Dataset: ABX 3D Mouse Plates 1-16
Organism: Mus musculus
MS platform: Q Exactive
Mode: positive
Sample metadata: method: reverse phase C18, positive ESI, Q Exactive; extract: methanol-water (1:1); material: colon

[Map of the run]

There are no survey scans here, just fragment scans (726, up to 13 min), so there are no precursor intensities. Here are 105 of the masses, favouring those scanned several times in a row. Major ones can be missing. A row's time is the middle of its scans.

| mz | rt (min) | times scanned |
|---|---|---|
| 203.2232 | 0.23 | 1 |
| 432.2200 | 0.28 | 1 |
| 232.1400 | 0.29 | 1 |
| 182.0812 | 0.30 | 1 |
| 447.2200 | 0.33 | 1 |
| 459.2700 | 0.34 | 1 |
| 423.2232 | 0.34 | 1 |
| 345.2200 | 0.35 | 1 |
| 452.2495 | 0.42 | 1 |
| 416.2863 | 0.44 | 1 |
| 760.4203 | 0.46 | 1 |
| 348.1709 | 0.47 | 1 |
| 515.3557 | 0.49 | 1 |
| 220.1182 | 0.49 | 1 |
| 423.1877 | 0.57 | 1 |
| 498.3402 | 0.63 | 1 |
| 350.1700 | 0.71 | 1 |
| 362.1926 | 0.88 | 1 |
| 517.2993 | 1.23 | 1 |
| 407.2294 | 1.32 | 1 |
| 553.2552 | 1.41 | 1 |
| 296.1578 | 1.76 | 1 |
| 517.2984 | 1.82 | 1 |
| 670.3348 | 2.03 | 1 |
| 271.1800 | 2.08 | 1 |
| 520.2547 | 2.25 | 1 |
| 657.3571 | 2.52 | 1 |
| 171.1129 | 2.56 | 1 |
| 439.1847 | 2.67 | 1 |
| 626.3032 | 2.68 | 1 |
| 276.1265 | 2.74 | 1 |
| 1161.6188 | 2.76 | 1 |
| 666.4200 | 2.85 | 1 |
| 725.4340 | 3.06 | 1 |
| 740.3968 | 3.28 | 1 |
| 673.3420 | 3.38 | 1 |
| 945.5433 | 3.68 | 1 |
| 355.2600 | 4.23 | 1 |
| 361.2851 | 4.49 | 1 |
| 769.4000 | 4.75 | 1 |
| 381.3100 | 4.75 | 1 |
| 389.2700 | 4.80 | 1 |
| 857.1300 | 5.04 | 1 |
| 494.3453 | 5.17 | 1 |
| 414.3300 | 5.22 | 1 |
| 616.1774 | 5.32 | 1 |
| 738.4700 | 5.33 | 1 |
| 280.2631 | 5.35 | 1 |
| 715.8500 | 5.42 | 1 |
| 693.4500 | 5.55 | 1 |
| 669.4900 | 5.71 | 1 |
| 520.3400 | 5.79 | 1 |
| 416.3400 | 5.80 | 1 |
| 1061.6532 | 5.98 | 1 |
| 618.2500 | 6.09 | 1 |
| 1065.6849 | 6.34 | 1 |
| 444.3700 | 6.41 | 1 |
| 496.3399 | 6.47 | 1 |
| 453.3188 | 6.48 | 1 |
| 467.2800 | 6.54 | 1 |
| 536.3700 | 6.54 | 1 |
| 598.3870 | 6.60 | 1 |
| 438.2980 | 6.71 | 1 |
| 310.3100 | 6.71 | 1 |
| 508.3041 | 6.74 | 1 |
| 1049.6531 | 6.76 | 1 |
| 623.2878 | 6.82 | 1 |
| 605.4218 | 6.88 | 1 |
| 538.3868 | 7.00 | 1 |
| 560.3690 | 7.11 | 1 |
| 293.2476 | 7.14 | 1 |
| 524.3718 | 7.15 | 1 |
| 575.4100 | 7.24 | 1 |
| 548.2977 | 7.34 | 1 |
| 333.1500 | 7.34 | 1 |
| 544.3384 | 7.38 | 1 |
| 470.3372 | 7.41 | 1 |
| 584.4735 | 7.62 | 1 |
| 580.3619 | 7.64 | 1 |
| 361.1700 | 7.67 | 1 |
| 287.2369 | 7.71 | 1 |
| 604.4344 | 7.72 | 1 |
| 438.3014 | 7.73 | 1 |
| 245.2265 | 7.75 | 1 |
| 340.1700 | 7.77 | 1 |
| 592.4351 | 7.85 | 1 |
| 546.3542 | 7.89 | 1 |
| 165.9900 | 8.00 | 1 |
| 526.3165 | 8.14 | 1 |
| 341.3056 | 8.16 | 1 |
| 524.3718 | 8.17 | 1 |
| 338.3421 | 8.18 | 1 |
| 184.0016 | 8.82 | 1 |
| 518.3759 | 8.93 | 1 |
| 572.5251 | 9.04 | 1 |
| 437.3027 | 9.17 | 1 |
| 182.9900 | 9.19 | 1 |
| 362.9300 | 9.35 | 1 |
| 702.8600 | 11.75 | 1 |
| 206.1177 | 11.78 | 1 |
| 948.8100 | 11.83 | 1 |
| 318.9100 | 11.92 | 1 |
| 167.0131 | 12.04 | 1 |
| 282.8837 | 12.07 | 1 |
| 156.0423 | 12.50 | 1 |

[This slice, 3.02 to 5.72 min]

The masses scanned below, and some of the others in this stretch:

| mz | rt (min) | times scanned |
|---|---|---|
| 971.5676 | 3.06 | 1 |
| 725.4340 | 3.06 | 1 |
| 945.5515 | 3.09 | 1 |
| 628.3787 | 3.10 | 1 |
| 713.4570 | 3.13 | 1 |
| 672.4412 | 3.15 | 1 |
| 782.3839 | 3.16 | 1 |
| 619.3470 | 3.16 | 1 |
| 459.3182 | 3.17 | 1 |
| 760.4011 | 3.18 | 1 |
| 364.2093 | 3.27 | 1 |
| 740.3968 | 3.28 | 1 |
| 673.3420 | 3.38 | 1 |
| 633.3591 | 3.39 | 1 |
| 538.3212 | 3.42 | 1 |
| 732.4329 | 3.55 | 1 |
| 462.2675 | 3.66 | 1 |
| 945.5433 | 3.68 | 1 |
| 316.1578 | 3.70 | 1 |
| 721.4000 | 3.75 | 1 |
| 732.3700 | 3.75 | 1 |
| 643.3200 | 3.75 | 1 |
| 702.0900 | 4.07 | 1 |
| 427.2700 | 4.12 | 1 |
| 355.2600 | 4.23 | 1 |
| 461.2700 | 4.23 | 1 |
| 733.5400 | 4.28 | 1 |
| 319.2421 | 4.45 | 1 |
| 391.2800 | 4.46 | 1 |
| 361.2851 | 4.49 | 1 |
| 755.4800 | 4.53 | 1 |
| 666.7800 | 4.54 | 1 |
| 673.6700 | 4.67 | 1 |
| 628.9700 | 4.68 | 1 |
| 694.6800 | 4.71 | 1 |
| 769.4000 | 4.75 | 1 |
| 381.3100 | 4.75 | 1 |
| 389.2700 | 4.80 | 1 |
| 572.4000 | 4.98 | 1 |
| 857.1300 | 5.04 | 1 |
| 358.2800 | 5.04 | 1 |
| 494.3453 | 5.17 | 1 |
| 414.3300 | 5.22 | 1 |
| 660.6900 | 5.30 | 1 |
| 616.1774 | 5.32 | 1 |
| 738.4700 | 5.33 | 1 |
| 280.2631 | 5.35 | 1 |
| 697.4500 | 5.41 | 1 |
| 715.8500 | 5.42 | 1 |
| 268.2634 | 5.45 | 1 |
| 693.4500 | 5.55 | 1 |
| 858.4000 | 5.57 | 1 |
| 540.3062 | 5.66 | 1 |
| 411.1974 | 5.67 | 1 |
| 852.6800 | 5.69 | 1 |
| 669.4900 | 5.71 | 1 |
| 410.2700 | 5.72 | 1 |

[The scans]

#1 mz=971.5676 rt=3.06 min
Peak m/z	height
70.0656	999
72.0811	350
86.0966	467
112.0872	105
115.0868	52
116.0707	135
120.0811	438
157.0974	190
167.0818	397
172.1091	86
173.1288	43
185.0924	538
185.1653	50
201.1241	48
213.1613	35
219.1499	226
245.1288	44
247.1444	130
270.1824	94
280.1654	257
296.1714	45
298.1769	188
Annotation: Ion formula probably C46H75N12O11+.
Peaks: m/z 70.0656 C4H8N+; m/z 72.0811 C4H10N+; m/z 86.0966 C5H12N+; m/z 112.0872 C5H10N3+; m/z 115.0868 C5H11N2O+; m/z 116.0707 C5H10NO2+; m/z 120.0811 C8H10N+; m/z 157.0974 C7H13N2O2+; m/z 167.0818 C8H11N2O2+; m/z 172.1091 C7H14N3O2+; m/z 173.1288 C8H17N2O2+; m/z 185.0924 C8H13N2O3+; m/z 185.1653 C10H21N2O+; m/z 201.1241 C9H17N2O3+; m/z 219.1499 C13H19N2O+; m/z 245.1288 C14H17N2O2+; m/z 247.1444 C14H19N2O2+; m/z 270.1824 C13H24N3O3+; m/z 280.1654 C14H22N3O3+

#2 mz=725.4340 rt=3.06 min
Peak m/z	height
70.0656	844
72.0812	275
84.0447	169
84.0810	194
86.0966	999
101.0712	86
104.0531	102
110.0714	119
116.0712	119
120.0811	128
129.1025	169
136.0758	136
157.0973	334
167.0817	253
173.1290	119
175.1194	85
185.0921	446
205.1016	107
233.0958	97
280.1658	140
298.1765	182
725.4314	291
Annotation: By mass alone: 173.1290 C8H17N2O2+, 167.0817 C8H11N2O2+, 157.0973 C7H13N2O2+, 136.0758 C8H10NO+, 129.1025 C6H13N2O+, 120.0811 C8H10N+, 116.0712 C5H10NO2+, 110.0714 C5H8N3+, 101.0712 C4H9N2O+, 86.0966 C5H12N+, 84.0810 C5H10N+, 84.0447 C4H6NO+, 72.0812 C4H10N+, 70.0656 C4H8N+. Possible markers: 86.0966 (leucine or isoleucine immonium), 84.0810 (lysine or pipecolate immonium), 84.0447 (glutamate or glutamine fragment). No formula scored well. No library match.

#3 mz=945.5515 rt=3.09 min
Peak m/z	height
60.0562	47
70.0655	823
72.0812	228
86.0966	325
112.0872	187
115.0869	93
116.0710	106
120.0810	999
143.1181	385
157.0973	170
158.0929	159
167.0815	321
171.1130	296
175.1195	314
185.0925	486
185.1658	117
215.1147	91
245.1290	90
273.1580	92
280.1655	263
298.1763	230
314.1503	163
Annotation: Ion formula probably C44H73N12O11+. Likely class: Polypeptides.
Peaks: m/z 70.0655 C4H8N+; m/z 72.0812 C4H10N+; m/z 86.0966 C5H12N+; m/z 112.0872 C5H10N3+; m/z 115.0869 C5H11N2O+; m/z 116.0710 C5H10NO2+; m/z 120.0810 C8H10N+; m/z 143.1181 C7H15N2O+; m/z 157.0973 C7H13N2O2+; m/z 158.0929 C6H12N3O2+; m/z 167.0815 C8H11N2O2+; m/z 171.1130 C8H15N2O2+; m/z 175.1195 C6H15N4O2+; m/z 185.0925 C8H13N2O3+; m/z 185.1658 C10H21N2O+; m/z 215.1147 C8H15N4O3+; m/z 245.1290 C14H17N2O2+; m/z 273.1580 C12H17N8+; m/z 280.1655 C14H22N3O3+; m/z 298.1763 C14H24N3O4+; m/z 314.1503 C17H20N3O3+

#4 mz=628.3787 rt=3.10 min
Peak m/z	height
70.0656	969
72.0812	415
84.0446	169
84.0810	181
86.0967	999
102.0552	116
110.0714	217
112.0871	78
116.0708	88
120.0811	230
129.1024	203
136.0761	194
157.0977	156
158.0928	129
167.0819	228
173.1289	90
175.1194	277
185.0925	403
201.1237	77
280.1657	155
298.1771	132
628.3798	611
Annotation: By mass alone: 173.1289 C8H17N2O2+, 167.0819 C8H11N2O2+, 158.0928 C6H12N3O2+, 157.0977 C7H13N2O2+, 136.0761 C8H10NO+, 129.1024 C6H13N2O+, 120.0811 C8H10N+, 116.0708 C5H10NO2+, 112.0871 C5H10N3+, 110.0714 C5H8N3+, 102.0552 C4H8NO2+, 86.0967 C5H12N+, 84.0810 C5H10N+, 84.0446 C4H6NO+, 72.0812 C4H10N+, 70.0656 C4H8N+. Possible markers: 136.0761 (tyrosine immonium), 120.0811 (phenylalanine immonium), 110.0714 (histidine immonium). No formula scored well. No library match.

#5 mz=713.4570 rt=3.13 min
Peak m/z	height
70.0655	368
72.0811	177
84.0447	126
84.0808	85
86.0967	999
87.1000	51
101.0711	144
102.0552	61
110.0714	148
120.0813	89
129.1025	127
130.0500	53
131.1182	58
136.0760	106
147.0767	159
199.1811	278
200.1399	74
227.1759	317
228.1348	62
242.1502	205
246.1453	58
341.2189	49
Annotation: Ion formula probably C33H61N8O9+.
Peaks: m/z 70.0655 C4H8N+; m/z 72.0811 C4H10N+; m/z 84.0447 C4H6NO+; m/z 84.0808 C5H10N+; m/z 86.0967 C5H12N+; m/z 101.0711 C4H9N2O+; m/z 102.0552 C4H8NO2+; m/z 110.0714 C5H8N3+; m/z 120.0813 C8H10N+; m/z 129.1025 C6H13N2O+; m/z 130.0500 C5H8NO3+; m/z 131.1182 C6H15N2O+; m/z 136.0760 C8H10NO+; m/z 147.0767 C5H11N2O3+; m/z 199.1811 C11H23N2O+; m/z 200.1399 C9H18N3O2+; m/z 227.1759 C12H23N2O2+; m/z 228.1348 C10H18N3O3+; m/z 242.1502 C11H20N3O3+; m/z 246.1453 C10H20N3O4+

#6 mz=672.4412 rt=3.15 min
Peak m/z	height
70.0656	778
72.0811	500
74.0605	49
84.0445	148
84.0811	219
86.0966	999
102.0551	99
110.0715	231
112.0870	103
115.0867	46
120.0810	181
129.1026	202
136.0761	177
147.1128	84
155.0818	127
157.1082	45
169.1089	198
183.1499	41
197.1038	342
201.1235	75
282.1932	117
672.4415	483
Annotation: Ion formula probably C30H58N9O8+. This scan alone may not settle the call.
Peaks: m/z 70.0656 C4H8N+; m/z 72.0811 C4H10N+; m/z 74.0605 C3H8NO+; m/z 84.0445 C4H6NO+; m/z 84.0811 C5H10N+; m/z 86.0966 C5H12N+; m/z 102.0551 C4H8NO2+; m/z 110.0715 C5H8N3+; m/z 112.0870 C5H10N3+; m/z 115.0867 C5H11N2O+; m/z 120.0810 C8H10N+; m/z 129.1026 C6H13N2O+; m/z 136.0761 C8H10NO+; m/z 147.1128 C6H15N2O2+; m/z 155.0818 C7H11N2O2+; m/z 157.1082 C6H13N4O+; m/z 169.1089 C7H13N4O+; m/z 183.1499 C10H19N2O+; m/z 197.1038 C8H13N4O2+; m/z 201.1235 C9H17N2O3+; m/z 282.1932 C13H24N5O2+; m/z 672.4415 precursor

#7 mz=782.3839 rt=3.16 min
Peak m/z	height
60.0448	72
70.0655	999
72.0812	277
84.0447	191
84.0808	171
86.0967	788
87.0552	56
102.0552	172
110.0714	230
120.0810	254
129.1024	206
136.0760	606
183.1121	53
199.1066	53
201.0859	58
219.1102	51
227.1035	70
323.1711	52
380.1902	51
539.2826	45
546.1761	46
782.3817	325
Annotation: Ion formula probably C35H53N9NaO10+. Another ion of the same compound would help confirm this.
Peaks: m/z 60.0448 C2H6NO+; m/z 70.0655 C4H8N+; m/z 72.0812 C4H10N+; m/z 84.0447 C4H6NO+; m/z 84.0808 C5H10N+; m/z 86.0967 C5H12N+; m/z 87.0552 C3H7N2O+; m/z 102.0552 C4H8NO2+; m/z 110.0714 C5H8N3+; m/z 120.0810 C8H10N+; m/z 129.1024 C6H13N2O+; m/z 136.0760 C8H10NO+; m/z 201.0859 C7H10N6Na+; m/z 546.1761 C28H29NNaO9+; m/z 782.3817 precursor

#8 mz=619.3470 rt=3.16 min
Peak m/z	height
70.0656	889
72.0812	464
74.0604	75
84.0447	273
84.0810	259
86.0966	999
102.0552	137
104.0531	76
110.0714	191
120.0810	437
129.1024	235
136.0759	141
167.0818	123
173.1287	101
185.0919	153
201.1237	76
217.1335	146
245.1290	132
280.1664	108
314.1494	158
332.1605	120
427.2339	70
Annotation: Likely formula C30H46N6O8 ([M+H]+, ion C30H47N6O8+).
Peaks: m/z 70.0656 C4H8N+; m/z 72.0812 C4H10N+; m/z 74.0604 C3H8NO+; m/z 84.0447 C4H6NO+; m/z 84.0810 C5H10N+; m/z 86.0966 C5H12N+; m/z 102.0552 C4H8NO2+; m/z 110.0714 C5H8N3+; m/z 120.0810 C8H10N+; m/z 129.1024 C6H13N2O+; m/z 136.0759 C8H10NO+; m/z 167.0818 C8H11N2O2+; m/z 173.1287 C8H17N2O2+; m/z 185.0919 C8H13N2O3+; m/z 201.1237 C9H17N2O3+; m/z 217.1335 C13H17N2O+; m/z 245.1290 C14H17N2O2+; m/z 280.1664 C14H22N3O3+; m/z 332.1605 C17H22N3O4+
Ranked candidates for C30H46N6O8 [M+H]+: CC(C)CC(NC(=O)C(CO)NC(=O)C1CCCN1C(=O)C(N)Cc1ccccc1)C(=O)NC(C(=O)NCC(=O)O)C(C)C (in silico) 10%; CCC(C)C(NC(=O)C(CO)NC(=O)C1CCCN1C(=O)C(N)Cc1ccccc1)C(=O)NC(C(=O)NCC(=O)O)C(C)C (in silico) 3%; other 87%

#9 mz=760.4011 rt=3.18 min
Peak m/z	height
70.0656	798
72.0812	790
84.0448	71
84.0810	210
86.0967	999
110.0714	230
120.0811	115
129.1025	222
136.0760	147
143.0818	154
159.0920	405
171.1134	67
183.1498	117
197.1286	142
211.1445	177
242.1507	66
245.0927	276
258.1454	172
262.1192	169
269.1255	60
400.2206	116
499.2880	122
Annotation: Likely formula C35H53N9O10 ([M+H]+, ion C35H54N9O10+). Likely class: Polypeptides.
Peaks: m/z 70.0656 C4H8N+; m/z 72.0812 C4H10N+; m/z 84.0448 C4H6NO+; m/z 84.0810 C5H10N+; m/z 86.0967 C5H12N+; m/z 110.0714 C5H8N3+; m/z 120.0811 C8H10N+; m/z 129.1025 C6H13N2O+; m/z 136.0760 C8H10NO+; m/z 143.0818 C6H11N2O2+; m/z 159.0920 C10H11N2+; m/z 171.1134 C8H15N2O2+; m/z 183.1498 C10H19N2O+; m/z 197.1286 C10H17N2O2+; m/z 211.1445 C11H19N2O2+; m/z 242.1507 C11H20N3O3+; m/z 245.0927 C13H13N2O3+; m/z 258.1454 C11H20N3O4+; m/z 262.1192 C13H16N3O3+; m/z 499.2880 C22H39N6O7+

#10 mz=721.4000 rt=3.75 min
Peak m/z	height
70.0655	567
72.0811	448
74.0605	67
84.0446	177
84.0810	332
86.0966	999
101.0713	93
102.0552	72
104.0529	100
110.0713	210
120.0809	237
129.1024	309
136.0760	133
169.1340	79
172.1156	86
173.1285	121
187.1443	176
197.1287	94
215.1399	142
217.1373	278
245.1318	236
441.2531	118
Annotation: By mass alone: 169.1340 C9H17N2O+, 136.0760 C8H10NO+, 129.1024 C6H13N2O+, 120.0809 C8H10N+, 110.0713 C5H8N3+, 102.0552 C4H8NO2+, 101.0713 C4H9N2O+, 86.0966 C5H12N+, 84.0810 C5H10N+, 84.0446 C4H6NO+, 74.0605 C3H8NO+, 72.0811 C4H10N+, 70.0655 C4H8N+. Possible markers: 120.0809 (phenylalanine immonium), 110.0713 (histidine immonium), 86.0966 (leucine or isoleucine immonium). No formula scored well. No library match.

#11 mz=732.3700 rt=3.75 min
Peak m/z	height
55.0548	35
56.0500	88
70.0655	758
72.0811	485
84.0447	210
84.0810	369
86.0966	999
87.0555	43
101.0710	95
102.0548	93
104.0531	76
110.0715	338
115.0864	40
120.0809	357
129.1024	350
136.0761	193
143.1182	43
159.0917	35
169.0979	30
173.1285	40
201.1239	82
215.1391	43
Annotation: By mass alone: 136.0761 C8H10NO+, 129.1024 C6H13N2O+, 120.0809 C8H10N+, 110.0715 C5H8N3+, 102.0548 C4H8NO2+, 101.0710 C4H9N2O+, 86.0966 C5H12N+, 84.0810 C5H10N+, 84.0447 C4H6NO+, 72.0811 C4H10N+, 70.0655 C4H8N+, 56.0500 C3H6N+. Possible markers: 136.0761 (tyrosine immonium), 120.0809 (phenylalanine immonium), 110.0715 (histidine immonium). Ranked ion formulas (unconfirmed): C37H54N3O12+, score 0.16. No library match.

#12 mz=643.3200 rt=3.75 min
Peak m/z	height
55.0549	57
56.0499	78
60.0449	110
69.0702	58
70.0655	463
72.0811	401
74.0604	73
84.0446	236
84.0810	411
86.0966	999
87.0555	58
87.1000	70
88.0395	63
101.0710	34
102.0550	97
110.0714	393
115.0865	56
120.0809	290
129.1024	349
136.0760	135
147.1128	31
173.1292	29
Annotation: By mass alone: 136.0760 C8H10NO+, 129.1024 C6H13N2O+, 120.0809 C8H10N+, 115.0865 C5H11N2O+, 110.0714 C5H8N3+, 102.0550 C4H8NO2+, 88.0395 C3H6NO2+, 87.0555 C3H7N2O+, 86.0966 C5H12N+, 84.0810 C5H10N+, 84.0446 C4H6NO+, 74.0604 C3H8NO+, 72.0811 C4H10N+, 70.0655 C4H8N+, 69.0702 C5H9+, 60.0449 C2H6NO+, 56.0499 C3H6N+, 55.0549 C4H7+. Possible markers: 120.0809 (phenylalanine immonium), 110.0714 (histidine immonium), 86.0966 (leucine or isoleucine immonium). No formula scored well. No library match.

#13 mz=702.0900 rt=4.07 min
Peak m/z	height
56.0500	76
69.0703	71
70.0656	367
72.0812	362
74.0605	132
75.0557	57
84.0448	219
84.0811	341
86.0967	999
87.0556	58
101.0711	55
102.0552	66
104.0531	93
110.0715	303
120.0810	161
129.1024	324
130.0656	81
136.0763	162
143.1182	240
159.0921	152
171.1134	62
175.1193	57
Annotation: By mass alone: 171.1134 C8H15N2O2+, 159.0921 C10H11N2+, 143.1182 C7H15N2O+, 136.0763 C8H10NO+, 130.0656 C9H8N+, 129.1024 C6H13N2O+, 120.0810 C8H10N+, 110.0715 C5H8N3+, 102.0552 C4H8NO2+, 101.0711 C4H9N2O+, 87.0556 C3H7N2O+, 86.0967 C5H12N+, 84.0811 C5H10N+, 84.0448 C4H6NO+, 75.0557 C2H7N2O+, 74.0605 C3H8NO+, 72.0812 C4H10N+, 70.0656 C4H8N+, 69.0703 C5H9+, 56.0500 C3H6N+. Possible markers: 159.0921 (tryptophan immonium), 136.0763 (tyrosine immonium), 120.0810 (phenylalanine immonium). No formula scored well. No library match.

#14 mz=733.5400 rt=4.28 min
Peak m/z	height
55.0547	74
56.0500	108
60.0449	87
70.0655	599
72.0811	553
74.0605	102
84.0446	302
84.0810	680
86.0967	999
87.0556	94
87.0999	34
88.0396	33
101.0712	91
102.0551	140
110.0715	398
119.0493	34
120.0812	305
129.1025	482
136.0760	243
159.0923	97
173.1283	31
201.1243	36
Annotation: By mass alone: 159.0923 C10H11N2+, 136.0760 C8H10NO+, 129.1025 C6H13N2O+, 120.0812 C8H10N+, 110.0715 C5H8N3+, 102.0551 C4H8NO2+, 101.0712 C4H9N2O+, 87.0556 C3H7N2O+, 86.0967 C5H12N+, 84.0810 C5H10N+, 84.0446 C4H6NO+, 74.0605 C3H8NO+, 72.0811 C4H10N+, 70.0655 C4H8N+, 60.0449 C2H6NO+, 56.0500 C3H6N+, 55.0547 C4H7+. Possible markers: 136.0760 (tyrosine immonium), 120.0812 (phenylalanine immonium), 110.0715 (histidine immonium). No formula scored well. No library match.

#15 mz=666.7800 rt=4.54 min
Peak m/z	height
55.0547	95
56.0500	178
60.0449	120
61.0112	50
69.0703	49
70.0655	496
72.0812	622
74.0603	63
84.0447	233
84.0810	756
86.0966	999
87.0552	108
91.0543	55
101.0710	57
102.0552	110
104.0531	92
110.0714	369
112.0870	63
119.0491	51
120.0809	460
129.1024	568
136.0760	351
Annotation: By mass alone: 136.0760 C8H10NO+, 129.1024 C6H13N2O+, 120.0809 C8H10N+, 112.0870 C5H10N3+, 110.0714 C5H8N3+, 102.0552 C4H8NO2+, 101.0710 C4H9N2O+, 91.0543 C7H7+, 87.0552 C3H7N2O+, 86.0966 C5H12N+, 84.0810 C5H10N+, 84.0447 C4H6NO+, 74.0603 C3H8NO+, 72.0812 C4H10N+, 70.0655 C4H8N+, 60.0449 C2H6NO+, 56.0500 C3H6N+, 55.0547 C4H7+. Possible markers: 136.0760 (tyrosine immonium), 120.0809 (phenylalanine immonium), 110.0714 (histidine immonium). No formula scored well. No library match.

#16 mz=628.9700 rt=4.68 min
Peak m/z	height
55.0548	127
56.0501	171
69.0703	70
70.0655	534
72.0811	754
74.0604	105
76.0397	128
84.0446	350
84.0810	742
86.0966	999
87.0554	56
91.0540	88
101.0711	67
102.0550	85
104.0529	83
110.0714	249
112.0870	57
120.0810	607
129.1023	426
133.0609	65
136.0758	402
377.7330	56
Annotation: By mass alone: 136.0758 C8H10NO+, 129.1023 C6H13N2O+, 120.0810 C8H10N+, 112.0870 C5H10N3+, 110.0714 C5H8N3+, 102.0550 C4H8NO2+, 101.0711 C4H9N2O+, 91.0540 C7H7+, 87.0554 C3H7N2O+, 86.0966 C5H12N+, 84.0810 C5H10N+, 84.0446 C4H6NO+, 76.0397 C2H6NO2+, 74.0604 C3H8NO+, 72.0811 C4H10N+, 70.0655 C4H8N+, 69.0703 C5H9+, 56.0501 C3H6N+, 55.0548 C4H7+. Possible markers: 136.0758 (tyrosine immonium), 120.0810 (phenylalanine immonium), 110.0714 (histidine immonium). No formula scored well. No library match.

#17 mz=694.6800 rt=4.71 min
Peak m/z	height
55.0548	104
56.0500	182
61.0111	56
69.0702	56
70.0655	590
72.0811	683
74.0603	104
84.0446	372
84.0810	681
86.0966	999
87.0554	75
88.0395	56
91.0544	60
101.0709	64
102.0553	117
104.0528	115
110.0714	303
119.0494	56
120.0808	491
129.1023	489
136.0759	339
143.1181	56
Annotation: By mass alone: 143.1181 C7H15N2O+, 136.0759 C8H10NO+, 129.1023 C6H13N2O+, 120.0808 C8H10N+, 110.0714 C5H8N3+, 102.0553 C4H8NO2+, 101.0709 C4H9N2O+, 91.0544 C7H7+, 88.0395 C3H6NO2+, 87.0554 C3H7N2O+, 86.0966 C5H12N+, 84.0810 C5H10N+, 84.0446 C4H6NO+, 74.0603 C3H8NO+, 72.0811 C4H10N+, 70.0655 C4H8N+, 69.0702 C5H9+, 56.0500 C3H6N+, 55.0548 C4H7+. Possible markers: 136.0759 (tyrosine immonium), 120.0808 (phenylalanine immonium), 110.0714 (histidine immonium). No formula scored well. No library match.

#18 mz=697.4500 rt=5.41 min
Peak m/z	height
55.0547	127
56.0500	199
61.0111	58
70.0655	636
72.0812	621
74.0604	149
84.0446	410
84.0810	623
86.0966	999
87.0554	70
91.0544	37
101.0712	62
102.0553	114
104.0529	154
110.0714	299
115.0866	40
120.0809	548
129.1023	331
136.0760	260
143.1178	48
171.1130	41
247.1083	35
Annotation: By mass alone: 136.0760 C8H10NO+, 129.1023 C6H13N2O+, 120.0809 C8H10N+, 110.0714 C5H8N3+, 102.0553 C4H8NO2+, 101.0712 C4H9N2O+, 87.0554 C3H7N2O+, 86.0966 C5H12N+, 84.0810 C5H10N+, 84.0446 C4H6NO+, 74.0604 C3H8NO+, 72.0812 C4H10N+, 70.0655 C4H8N+, 56.0500 C3H6N+, 55.0547 C4H7+. Possible markers: 136.0760 (tyrosine immonium), 120.0809 (phenylalanine immonium), 110.0714 (histidine immonium). No formula scored well. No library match.

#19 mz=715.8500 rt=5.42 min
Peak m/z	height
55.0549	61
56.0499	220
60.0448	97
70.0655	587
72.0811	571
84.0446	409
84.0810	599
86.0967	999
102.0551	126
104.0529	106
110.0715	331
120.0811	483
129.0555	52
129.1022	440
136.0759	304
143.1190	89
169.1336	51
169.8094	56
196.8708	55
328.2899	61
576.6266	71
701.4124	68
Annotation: By mass alone: 136.0759 C8H10NO+, 129.0555 C6H9O3+, 120.0811 C8H10N+, 110.0715 C5H8N3+, 102.0551 C4H8NO2+, 86.0967 C5H12N+, 84.0810 C5H10N+, 84.0446 C4H6NO+, 72.0811 C4H10N+, 70.0655 C4H8N+, 60.0448 C2H6NO+, 56.0499 C3H6N+, 55.0549 C4H7+. Possible markers: 136.0759 (tyrosine immonium), 120.0811 (phenylalanine immonium), 110.0715 (histidine immonium). No formula scored well. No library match.

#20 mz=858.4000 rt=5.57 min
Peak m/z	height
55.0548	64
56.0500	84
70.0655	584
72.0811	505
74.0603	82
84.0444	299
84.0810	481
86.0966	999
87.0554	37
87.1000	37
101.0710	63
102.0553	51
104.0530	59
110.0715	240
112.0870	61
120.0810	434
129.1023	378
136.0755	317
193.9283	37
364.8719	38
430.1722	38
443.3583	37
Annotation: By mass alone: 129.1023 C6H13N2O+, 120.0810 C8H10N+, 112.0870 C5H10N3+, 110.0715 C5H8N3+, 102.0553 C4H8NO2+, 101.0710 C4H9N2O+, 86.0966 C5H12N+, 84.0810 C5H10N+, 84.0444 C4H6NO+, 74.0603 C3H8NO+, 72.0811 C4H10N+, 70.0655 C4H8N+, 56.0500 C3H6N+, 55.0548 C4H7+. Possible markers: 120.0810 (phenylalanine immonium), 110.0715 (histidine immonium), 86.0966 (leucine or isoleucine immonium). No formula scored well. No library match.

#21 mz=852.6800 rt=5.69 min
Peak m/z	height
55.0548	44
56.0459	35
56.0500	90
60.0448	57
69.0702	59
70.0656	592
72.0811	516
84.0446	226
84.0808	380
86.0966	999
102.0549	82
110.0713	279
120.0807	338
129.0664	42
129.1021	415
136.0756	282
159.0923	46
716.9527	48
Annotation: By mass alone: 120.0807 C8H10N+, 110.0713 C5H8N3+, 102.0549 C4H8NO2+, 86.0966 C5H12N+, 84.0808 C5H10N+, 84.0446 C4H6NO+, 72.0811 C4H10N+, 70.0656 C4H8N+, 69.0702 C5H9+, 60.0448 C2H6NO+, 56.0500 C3H6N+. Possible markers: 120.0807 (phenylalanine immonium), 110.0713 (histidine immonium), 86.0966 (leucine or isoleucine immonium). No formula scored well. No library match.

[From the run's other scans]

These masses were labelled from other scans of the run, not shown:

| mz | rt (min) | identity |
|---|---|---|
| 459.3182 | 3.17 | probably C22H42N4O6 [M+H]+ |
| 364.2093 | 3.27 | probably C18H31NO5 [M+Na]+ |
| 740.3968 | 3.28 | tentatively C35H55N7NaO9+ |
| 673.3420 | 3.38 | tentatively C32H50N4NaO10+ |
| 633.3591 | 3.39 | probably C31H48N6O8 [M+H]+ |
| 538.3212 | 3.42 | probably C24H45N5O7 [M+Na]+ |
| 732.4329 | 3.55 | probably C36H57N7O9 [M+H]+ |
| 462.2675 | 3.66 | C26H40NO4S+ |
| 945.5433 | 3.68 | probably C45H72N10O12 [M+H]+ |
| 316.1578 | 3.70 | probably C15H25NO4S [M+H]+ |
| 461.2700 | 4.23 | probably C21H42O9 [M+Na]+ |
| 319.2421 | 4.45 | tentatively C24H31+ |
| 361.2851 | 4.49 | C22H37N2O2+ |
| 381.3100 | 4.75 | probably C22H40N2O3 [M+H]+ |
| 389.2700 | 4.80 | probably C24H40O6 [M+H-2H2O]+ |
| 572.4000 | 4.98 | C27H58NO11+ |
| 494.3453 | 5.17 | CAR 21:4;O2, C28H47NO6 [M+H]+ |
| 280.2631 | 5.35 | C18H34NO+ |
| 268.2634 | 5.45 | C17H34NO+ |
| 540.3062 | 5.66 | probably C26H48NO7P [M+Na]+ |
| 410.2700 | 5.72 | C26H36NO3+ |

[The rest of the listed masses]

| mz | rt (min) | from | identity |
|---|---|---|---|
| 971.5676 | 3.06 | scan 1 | tentatively C46H75N12O11+ |
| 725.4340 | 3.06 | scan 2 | unknown |
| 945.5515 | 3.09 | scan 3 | tentatively C44H73N12O11+ |
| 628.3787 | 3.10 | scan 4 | unknown |
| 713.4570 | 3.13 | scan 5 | tentatively C33H61N8O9+ |
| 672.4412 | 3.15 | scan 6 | tentatively C30H58N9O8+ |
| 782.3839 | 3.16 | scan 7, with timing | probably [M+Na]+ of the molecule that gives 760.4011 (C35H53N9O10) |
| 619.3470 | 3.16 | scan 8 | probably C30H46N6O8 [M+H]+ |
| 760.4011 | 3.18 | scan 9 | probably C35H53N9O10 [M+H]+ |
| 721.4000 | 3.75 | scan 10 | unknown |
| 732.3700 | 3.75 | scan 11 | unknown |
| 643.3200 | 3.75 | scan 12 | unknown |
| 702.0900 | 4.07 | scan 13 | unknown |
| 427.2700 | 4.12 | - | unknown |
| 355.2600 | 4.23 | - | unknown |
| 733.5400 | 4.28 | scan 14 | unknown |
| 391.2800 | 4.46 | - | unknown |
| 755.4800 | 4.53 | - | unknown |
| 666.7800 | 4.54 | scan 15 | unknown |
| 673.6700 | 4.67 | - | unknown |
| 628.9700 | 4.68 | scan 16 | unknown |
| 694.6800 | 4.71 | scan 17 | unknown |
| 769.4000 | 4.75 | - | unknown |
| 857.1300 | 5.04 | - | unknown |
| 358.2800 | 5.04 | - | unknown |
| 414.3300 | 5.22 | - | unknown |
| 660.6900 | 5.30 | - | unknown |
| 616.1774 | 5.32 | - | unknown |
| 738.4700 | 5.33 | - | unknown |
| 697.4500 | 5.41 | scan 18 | unknown |
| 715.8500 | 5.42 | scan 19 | unknown |
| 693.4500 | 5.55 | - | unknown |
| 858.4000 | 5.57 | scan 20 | unknown |
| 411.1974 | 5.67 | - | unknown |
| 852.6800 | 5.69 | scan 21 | unknown |
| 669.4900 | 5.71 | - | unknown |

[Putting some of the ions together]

- At 3.18 min, 2 masses probably come from one molecule, C35H53N9O10: 760.4011 [M+H]+ and 782.3839 [M+Na]+.